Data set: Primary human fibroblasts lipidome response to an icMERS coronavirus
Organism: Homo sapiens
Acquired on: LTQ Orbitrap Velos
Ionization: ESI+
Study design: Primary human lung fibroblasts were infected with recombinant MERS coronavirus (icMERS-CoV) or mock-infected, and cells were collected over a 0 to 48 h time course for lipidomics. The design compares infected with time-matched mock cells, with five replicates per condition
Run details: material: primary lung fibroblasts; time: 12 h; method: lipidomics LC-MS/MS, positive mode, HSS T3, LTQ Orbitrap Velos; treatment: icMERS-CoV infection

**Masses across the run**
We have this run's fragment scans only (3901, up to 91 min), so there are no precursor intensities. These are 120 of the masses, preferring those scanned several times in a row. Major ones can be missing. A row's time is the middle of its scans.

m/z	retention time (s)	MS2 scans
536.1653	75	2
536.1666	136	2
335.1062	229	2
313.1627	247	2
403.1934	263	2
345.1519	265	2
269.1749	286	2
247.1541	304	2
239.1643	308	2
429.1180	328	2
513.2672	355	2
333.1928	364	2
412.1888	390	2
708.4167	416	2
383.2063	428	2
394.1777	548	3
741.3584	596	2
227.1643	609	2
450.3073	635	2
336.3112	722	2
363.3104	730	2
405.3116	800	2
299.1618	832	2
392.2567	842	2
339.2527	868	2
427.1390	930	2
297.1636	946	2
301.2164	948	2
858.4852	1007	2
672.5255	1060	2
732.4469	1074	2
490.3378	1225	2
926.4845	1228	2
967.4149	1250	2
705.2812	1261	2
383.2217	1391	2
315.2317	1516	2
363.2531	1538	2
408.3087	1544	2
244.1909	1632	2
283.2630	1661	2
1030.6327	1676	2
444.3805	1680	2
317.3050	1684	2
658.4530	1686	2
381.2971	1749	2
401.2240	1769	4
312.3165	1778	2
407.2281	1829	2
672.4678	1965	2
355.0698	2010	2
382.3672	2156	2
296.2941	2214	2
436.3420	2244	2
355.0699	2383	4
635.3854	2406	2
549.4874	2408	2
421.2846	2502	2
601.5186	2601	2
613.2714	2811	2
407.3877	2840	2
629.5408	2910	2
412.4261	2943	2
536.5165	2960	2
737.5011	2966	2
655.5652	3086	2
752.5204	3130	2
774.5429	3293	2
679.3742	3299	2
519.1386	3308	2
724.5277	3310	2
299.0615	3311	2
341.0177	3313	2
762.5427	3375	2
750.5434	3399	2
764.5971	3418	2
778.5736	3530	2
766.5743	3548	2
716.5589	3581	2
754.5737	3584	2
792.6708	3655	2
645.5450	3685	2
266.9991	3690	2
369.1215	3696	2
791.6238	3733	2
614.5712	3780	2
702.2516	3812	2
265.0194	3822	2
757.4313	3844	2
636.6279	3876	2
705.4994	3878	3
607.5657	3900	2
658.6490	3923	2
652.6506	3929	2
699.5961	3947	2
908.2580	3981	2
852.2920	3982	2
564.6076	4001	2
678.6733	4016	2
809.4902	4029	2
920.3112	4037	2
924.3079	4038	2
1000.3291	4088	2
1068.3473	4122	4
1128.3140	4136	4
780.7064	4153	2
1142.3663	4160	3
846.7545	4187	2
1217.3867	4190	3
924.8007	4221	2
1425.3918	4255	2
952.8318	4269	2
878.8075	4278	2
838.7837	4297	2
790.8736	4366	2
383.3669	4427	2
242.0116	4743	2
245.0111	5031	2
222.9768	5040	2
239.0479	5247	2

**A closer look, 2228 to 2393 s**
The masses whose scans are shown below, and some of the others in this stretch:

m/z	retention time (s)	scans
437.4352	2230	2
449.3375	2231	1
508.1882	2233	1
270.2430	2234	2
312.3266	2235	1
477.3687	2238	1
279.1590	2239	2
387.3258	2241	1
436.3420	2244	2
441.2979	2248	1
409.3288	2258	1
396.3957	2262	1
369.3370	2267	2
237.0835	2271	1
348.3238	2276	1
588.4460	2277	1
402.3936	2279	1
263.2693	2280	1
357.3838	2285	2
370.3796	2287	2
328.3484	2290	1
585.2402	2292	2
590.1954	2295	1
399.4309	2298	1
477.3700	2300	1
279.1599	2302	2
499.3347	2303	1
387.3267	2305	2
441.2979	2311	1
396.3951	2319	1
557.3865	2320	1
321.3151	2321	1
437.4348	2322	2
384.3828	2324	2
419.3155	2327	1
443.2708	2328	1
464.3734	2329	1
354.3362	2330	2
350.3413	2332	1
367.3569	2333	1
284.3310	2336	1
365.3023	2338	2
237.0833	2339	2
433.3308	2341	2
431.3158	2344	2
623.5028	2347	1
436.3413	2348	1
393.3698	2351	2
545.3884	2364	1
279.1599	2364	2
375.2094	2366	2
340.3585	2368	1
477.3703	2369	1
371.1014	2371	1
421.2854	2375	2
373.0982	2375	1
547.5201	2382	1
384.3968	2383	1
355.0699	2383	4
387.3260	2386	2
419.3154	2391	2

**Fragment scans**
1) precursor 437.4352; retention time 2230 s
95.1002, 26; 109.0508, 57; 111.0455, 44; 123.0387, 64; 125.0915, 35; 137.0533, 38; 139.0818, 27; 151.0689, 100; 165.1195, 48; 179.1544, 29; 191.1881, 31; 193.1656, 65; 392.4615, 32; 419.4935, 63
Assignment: Ion formula C29H57O2+; adduct and structure open. This scan alone may not settle the call. Some main peaks are unassigned, so the spectrum may be mixed.

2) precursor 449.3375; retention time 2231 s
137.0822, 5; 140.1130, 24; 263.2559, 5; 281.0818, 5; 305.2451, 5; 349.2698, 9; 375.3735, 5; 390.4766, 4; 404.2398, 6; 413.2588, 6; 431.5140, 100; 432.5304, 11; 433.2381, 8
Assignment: Ion formula probably C26H45N2O4+. This scan alone may not settle the call. Some main peaks are unassigned, so the spectrum may be mixed.

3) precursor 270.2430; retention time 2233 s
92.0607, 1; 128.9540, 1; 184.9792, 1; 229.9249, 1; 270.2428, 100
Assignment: Ion formula probably C16H32NO2+.

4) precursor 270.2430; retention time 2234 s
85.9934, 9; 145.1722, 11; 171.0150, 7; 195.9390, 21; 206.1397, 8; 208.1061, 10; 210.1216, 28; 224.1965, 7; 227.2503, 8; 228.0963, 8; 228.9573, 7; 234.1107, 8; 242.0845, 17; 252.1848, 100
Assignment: Ion formula probably C16H32NO2+. This scan alone may not settle the call. Some main peaks are unassigned, so the spectrum may be mixed.

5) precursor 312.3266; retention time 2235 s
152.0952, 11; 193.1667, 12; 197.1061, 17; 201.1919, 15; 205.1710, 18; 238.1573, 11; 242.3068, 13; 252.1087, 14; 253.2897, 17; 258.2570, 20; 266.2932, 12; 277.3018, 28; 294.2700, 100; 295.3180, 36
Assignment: Ion formula probably C20H42NO+. This scan alone may not settle the call. Some main peaks are unassigned, so the spectrum may be mixed.

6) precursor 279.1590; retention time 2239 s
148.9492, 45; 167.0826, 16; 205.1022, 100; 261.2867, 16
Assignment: Ion formula C16H23O4+; adduct and structure open. This scan alone may not settle the call.

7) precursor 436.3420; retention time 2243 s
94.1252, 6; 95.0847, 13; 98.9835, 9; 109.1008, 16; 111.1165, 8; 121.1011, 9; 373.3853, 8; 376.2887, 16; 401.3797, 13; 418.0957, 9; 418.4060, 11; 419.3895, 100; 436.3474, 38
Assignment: Ion formula probably C26H46NO4+. Some main peaks are unassigned, so the spectrum may be mixed.

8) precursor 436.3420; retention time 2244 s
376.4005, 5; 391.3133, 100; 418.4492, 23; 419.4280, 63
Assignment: Ion formula probably C26H46NO4+. Some main peaks are unassigned, so the spectrum may be mixed.

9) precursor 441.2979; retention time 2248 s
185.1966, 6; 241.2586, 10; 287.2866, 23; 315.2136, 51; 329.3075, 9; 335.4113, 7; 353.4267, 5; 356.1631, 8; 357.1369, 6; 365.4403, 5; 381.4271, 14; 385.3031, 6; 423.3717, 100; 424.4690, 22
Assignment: Ion formula probably C26H42NaO4+. Another ion of the same compound would help confirm this. Some main peaks are unassigned, so the spectrum may be mixed.

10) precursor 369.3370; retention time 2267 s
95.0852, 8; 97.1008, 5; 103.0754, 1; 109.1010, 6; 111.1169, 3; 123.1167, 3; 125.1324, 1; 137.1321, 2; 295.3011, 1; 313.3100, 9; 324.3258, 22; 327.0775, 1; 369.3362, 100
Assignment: Ion formula C23H45O3+; adduct and structure open. (p = 0.96).
Annotated peaks: 95.0852 C7H11+; 97.1008 C7H13+; 103.0754 C5H11O2+; 109.1010 C8H13+; 111.1169 C8H15+; 123.1167 C9H15+; 125.1324 C9H17+; 137.1321 C10H17+; 313.3100 C20H41O2+ loss of C3H4O; 369.3362 precursor

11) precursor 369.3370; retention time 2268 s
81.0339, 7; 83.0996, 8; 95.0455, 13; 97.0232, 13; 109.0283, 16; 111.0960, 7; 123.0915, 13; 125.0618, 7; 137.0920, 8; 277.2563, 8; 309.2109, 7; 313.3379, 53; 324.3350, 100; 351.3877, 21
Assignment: Ion formula C23H45O3+; adduct and structure open. This scan alone may not settle the call. Some main peaks are unassigned, so the spectrum may be mixed.

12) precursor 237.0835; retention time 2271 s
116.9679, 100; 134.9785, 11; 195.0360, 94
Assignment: Likely inorganic or metal-containing ion. (p = 0.93)

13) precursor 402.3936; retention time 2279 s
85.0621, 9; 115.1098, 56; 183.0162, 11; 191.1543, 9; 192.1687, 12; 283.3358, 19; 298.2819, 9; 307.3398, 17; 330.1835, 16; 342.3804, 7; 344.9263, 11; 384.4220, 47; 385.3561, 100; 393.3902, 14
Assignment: Ion formula probably C24H52NO3+. Some main peaks are unassigned, so the spectrum may be mixed.

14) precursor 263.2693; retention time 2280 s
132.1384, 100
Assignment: Ion formula probably C14H35N2O2+. (p = 0.62).
Annotated peaks: 132.1384 C7H18NO+

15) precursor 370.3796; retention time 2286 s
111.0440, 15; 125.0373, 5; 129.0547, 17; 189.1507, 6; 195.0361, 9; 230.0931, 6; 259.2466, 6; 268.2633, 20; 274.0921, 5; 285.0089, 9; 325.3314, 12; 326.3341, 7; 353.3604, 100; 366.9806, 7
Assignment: By mass alone: 129.0547 C6H9O3+, 111.0440 C6H7O2+.

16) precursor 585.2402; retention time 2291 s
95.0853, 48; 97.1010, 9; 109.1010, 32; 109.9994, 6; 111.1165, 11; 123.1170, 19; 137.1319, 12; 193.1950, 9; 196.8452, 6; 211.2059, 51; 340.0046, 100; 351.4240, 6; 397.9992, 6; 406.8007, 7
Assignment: By mass alone: 137.1319 C10H17+, 123.1170 C9H15+, 111.1165 C8H15+, 109.1010 C8H13+, 97.1010 C7H13+, 95.0853 C7H11+.

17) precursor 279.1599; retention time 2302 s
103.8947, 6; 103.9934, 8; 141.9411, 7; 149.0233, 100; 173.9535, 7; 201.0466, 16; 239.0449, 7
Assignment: Ion C16H23O4+, likely [M+H]+ of C16H22O4; structure open. (p = 0.90). Likely class: Benzene and substituted derivatives. This scan alone may not settle the call.
Annotated peaks: 149.0233 C8H5O3+

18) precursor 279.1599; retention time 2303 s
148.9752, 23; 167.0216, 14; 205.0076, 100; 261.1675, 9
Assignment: Ion formula C16H23O4+; adduct and structure open. This scan alone may not settle the call. Some main peaks are unassigned, so the spectrum may be mixed.

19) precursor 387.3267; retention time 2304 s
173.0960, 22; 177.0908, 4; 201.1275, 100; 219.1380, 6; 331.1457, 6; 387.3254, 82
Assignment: Ion formula probably C26H43O2+. (p = 0.64).
Annotated peaks: 173.0960 C12H13O+; 177.0908 C11H13O2+; 201.1275 C14H17O+; 219.1380 C14H19O2+; 387.3254 precursor

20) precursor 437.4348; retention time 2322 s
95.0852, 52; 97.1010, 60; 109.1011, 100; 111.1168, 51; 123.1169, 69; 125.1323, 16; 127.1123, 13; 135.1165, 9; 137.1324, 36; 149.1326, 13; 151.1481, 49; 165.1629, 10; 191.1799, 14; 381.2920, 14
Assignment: Ion C29H57O2+, likely [M+H]+ of C29H56O2; structure open. (p = 0.85).
Annotated peaks: 95.0852 C7H11+; 97.1010 C7H13+; 109.1011 C8H13+; 111.1168 C8H15+; 123.1169 C9H15+; 125.1323 C9H17+; 127.1123 C8H15O+; 135.1165 C10H15+; 137.1324 C10H17+; 149.1326 C11H17+; 151.1481 C11H19+; 165.1629 C12H21+; 191.1799 C14H23+

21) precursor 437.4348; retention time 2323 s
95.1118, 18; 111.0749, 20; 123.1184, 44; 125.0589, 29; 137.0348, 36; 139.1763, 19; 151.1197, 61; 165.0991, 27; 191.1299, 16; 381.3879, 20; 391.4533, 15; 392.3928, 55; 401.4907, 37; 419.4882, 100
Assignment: Ion formula C29H57O2+; adduct and structure open. This scan alone may not settle the call. Some main peaks are unassigned, so the spectrum may be mixed.

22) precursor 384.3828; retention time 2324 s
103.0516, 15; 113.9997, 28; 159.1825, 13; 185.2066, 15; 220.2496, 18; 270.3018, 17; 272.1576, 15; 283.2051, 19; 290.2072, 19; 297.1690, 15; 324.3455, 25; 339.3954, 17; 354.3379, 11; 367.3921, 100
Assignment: Ion formula probably C24H50NO2+. Some main peaks are unassigned, so the spectrum may be mixed.

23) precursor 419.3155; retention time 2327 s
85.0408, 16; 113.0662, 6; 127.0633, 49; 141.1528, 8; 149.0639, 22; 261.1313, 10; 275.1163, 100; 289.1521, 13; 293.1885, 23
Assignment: Ion formula C26H43O4+; adduct and structure open. This scan alone may not settle the call. Some main peaks are unassigned, so the spectrum may be mixed.

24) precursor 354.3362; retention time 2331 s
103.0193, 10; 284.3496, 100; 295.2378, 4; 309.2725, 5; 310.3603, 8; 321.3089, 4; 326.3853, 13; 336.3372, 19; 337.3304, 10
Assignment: Ion formula probably C22H44NO2+. Some main peaks are unassigned, so the spectrum may be mixed.

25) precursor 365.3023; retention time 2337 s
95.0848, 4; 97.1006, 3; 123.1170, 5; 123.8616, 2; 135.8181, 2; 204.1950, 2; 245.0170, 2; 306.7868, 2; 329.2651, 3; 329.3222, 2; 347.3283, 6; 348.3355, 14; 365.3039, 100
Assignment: By mass alone: 123.1170 C9H15+, 97.1006 C7H13+, 95.0848 C7H11+.

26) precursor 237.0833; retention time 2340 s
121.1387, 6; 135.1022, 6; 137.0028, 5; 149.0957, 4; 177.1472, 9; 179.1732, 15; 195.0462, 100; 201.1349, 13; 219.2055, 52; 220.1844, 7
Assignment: Likely inorganic or metal-containing ion. This scan alone may not settle the call. (p = 0.91)

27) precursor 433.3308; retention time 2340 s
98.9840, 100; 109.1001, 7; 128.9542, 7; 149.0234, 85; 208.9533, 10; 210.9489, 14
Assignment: Ion formula probably C27H45O4+.

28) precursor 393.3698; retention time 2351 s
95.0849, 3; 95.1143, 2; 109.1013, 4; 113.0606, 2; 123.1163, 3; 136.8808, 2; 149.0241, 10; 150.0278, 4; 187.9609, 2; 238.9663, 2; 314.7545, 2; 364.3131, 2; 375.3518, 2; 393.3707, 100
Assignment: By mass alone: 123.1163 C9H15+, 109.1013 C8H13+, 95.0849 C7H11+.

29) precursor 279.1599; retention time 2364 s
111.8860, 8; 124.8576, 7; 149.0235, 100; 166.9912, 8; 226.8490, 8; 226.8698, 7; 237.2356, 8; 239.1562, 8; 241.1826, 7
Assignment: Ion C16H23O4+, likely [M+H]+ of C16H22O4; structure open. (p = 0.70). Likely class: Benzene and substituted derivatives. This scan alone may not settle the call.
Candidates for C16H22O4 [M+H]+, with the chance of each: Dibutyl phthalate, CCCCOC(=O)c1ccccc1C(=O)OCCCC (0.24); Diisobutyl phthalate, CC(C)COC(=O)c1ccccc1C(=O)OCC(C)C (0.06); Octyl hydrogen phthalate, CCCCCCCCOC(=O)c1ccccc1C(=O)O (0.05); something else (0.65)
Annotated peaks: 149.0235 C8H5O3+

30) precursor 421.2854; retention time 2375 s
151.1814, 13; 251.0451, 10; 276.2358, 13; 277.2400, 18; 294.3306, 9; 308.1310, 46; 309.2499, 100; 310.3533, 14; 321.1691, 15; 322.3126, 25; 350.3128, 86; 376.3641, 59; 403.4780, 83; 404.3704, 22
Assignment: Ion formula C27H37N2O2+; adduct and structure open. This scan alone may not settle the call. Some main peaks are unassigned, so the spectrum may be mixed.

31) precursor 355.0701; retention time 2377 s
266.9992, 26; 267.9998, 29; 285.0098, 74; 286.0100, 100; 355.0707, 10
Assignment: Likely siloxane background ion. This scan alone may not settle the call. (p = 0.93)

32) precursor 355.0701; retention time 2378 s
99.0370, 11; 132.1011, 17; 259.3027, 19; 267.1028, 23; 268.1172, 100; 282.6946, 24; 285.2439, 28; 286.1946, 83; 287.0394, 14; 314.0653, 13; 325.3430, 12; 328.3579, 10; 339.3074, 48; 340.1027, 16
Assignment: Likely siloxane background ion. This scan alone may not settle the call. (p = 0.93)

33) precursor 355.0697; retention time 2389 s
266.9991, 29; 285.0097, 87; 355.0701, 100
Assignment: Likely siloxane background ion. (p = 0.95)

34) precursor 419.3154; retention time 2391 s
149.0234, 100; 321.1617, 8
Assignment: Ion C26H43O4+, likely [M+H]+ of C26H42O4; structure open. (p = 0.91).
Annotated peaks: 149.0234 C8H5O3+

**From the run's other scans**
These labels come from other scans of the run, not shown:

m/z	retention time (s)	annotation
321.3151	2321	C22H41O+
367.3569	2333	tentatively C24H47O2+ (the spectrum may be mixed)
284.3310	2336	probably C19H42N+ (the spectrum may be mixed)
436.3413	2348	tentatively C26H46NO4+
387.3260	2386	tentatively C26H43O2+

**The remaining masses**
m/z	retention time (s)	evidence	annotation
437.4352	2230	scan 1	probably C29H57O2+ (the spectrum may be mixed)
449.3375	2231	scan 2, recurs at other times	tentatively C26H45N2O4+ (the spectrum may be mixed) (perhaps background, or a peak's tail)
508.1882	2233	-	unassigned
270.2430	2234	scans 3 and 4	tentatively C16H32NO2+
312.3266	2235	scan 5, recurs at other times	tentatively C20H42NO+ (the spectrum may be mixed) (perhaps background, or a peak's tail)
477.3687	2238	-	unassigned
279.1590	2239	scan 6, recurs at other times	probably C16H23O4+ (perhaps background, or a peak's tail)
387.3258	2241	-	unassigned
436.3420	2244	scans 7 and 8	tentatively C26H46NO4+ (the spectrum may be mixed)
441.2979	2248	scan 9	tentatively C26H42NaO4+ (the spectrum may be mixed)
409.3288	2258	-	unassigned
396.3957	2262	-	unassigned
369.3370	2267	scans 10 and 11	C23H45O3+
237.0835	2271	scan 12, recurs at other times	probably an inorganic or metal-containing ion (perhaps background, or a peak's tail)
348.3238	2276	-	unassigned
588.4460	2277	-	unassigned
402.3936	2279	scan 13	tentatively C24H52NO3+ (the spectrum may be mixed)
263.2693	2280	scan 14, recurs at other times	tentatively C14H35N2O2+ (perhaps background, or a peak's tail)
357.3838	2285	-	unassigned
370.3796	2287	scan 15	unassigned
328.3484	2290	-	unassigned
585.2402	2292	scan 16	unassigned
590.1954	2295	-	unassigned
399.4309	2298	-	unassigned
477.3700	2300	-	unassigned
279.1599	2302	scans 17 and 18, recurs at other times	probably C16H22O4 [M+H]+ (perhaps background, or a peak's tail)
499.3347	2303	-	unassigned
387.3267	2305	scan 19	tentatively C26H43O2+
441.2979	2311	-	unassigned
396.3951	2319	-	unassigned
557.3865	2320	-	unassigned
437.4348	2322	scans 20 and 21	probably C29H56O2 [M+H]+
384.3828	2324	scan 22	tentatively C24H50NO2+ (the spectrum may be mixed)
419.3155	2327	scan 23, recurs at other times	probably C26H43O4+ (the spectrum may be mixed) (perhaps background, or a peak's tail)
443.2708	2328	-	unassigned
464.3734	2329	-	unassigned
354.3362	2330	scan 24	tentatively C22H44NO2+ (the spectrum may be mixed)
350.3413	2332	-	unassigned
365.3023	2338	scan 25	unassigned
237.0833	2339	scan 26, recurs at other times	probably an inorganic or metal-containing ion (perhaps background, or a peak's tail)
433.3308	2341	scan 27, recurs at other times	tentatively C27H45O4+ (perhaps background, or a peak's tail)
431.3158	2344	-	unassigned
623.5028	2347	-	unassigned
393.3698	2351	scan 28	unassigned
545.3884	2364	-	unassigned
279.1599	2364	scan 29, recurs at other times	probably C16H22O4 [M+H]+ (perhaps background, or a peak's tail)
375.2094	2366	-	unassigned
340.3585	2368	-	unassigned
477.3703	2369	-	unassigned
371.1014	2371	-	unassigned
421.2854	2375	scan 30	probably C27H37N2O2+ (the spectrum may be mixed)
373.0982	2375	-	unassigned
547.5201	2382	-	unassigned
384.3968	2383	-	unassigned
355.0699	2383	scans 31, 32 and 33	probably a siloxane background ion
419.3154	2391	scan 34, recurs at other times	probably C26H42O4 [M+H]+ (perhaps background, or a peak's tail)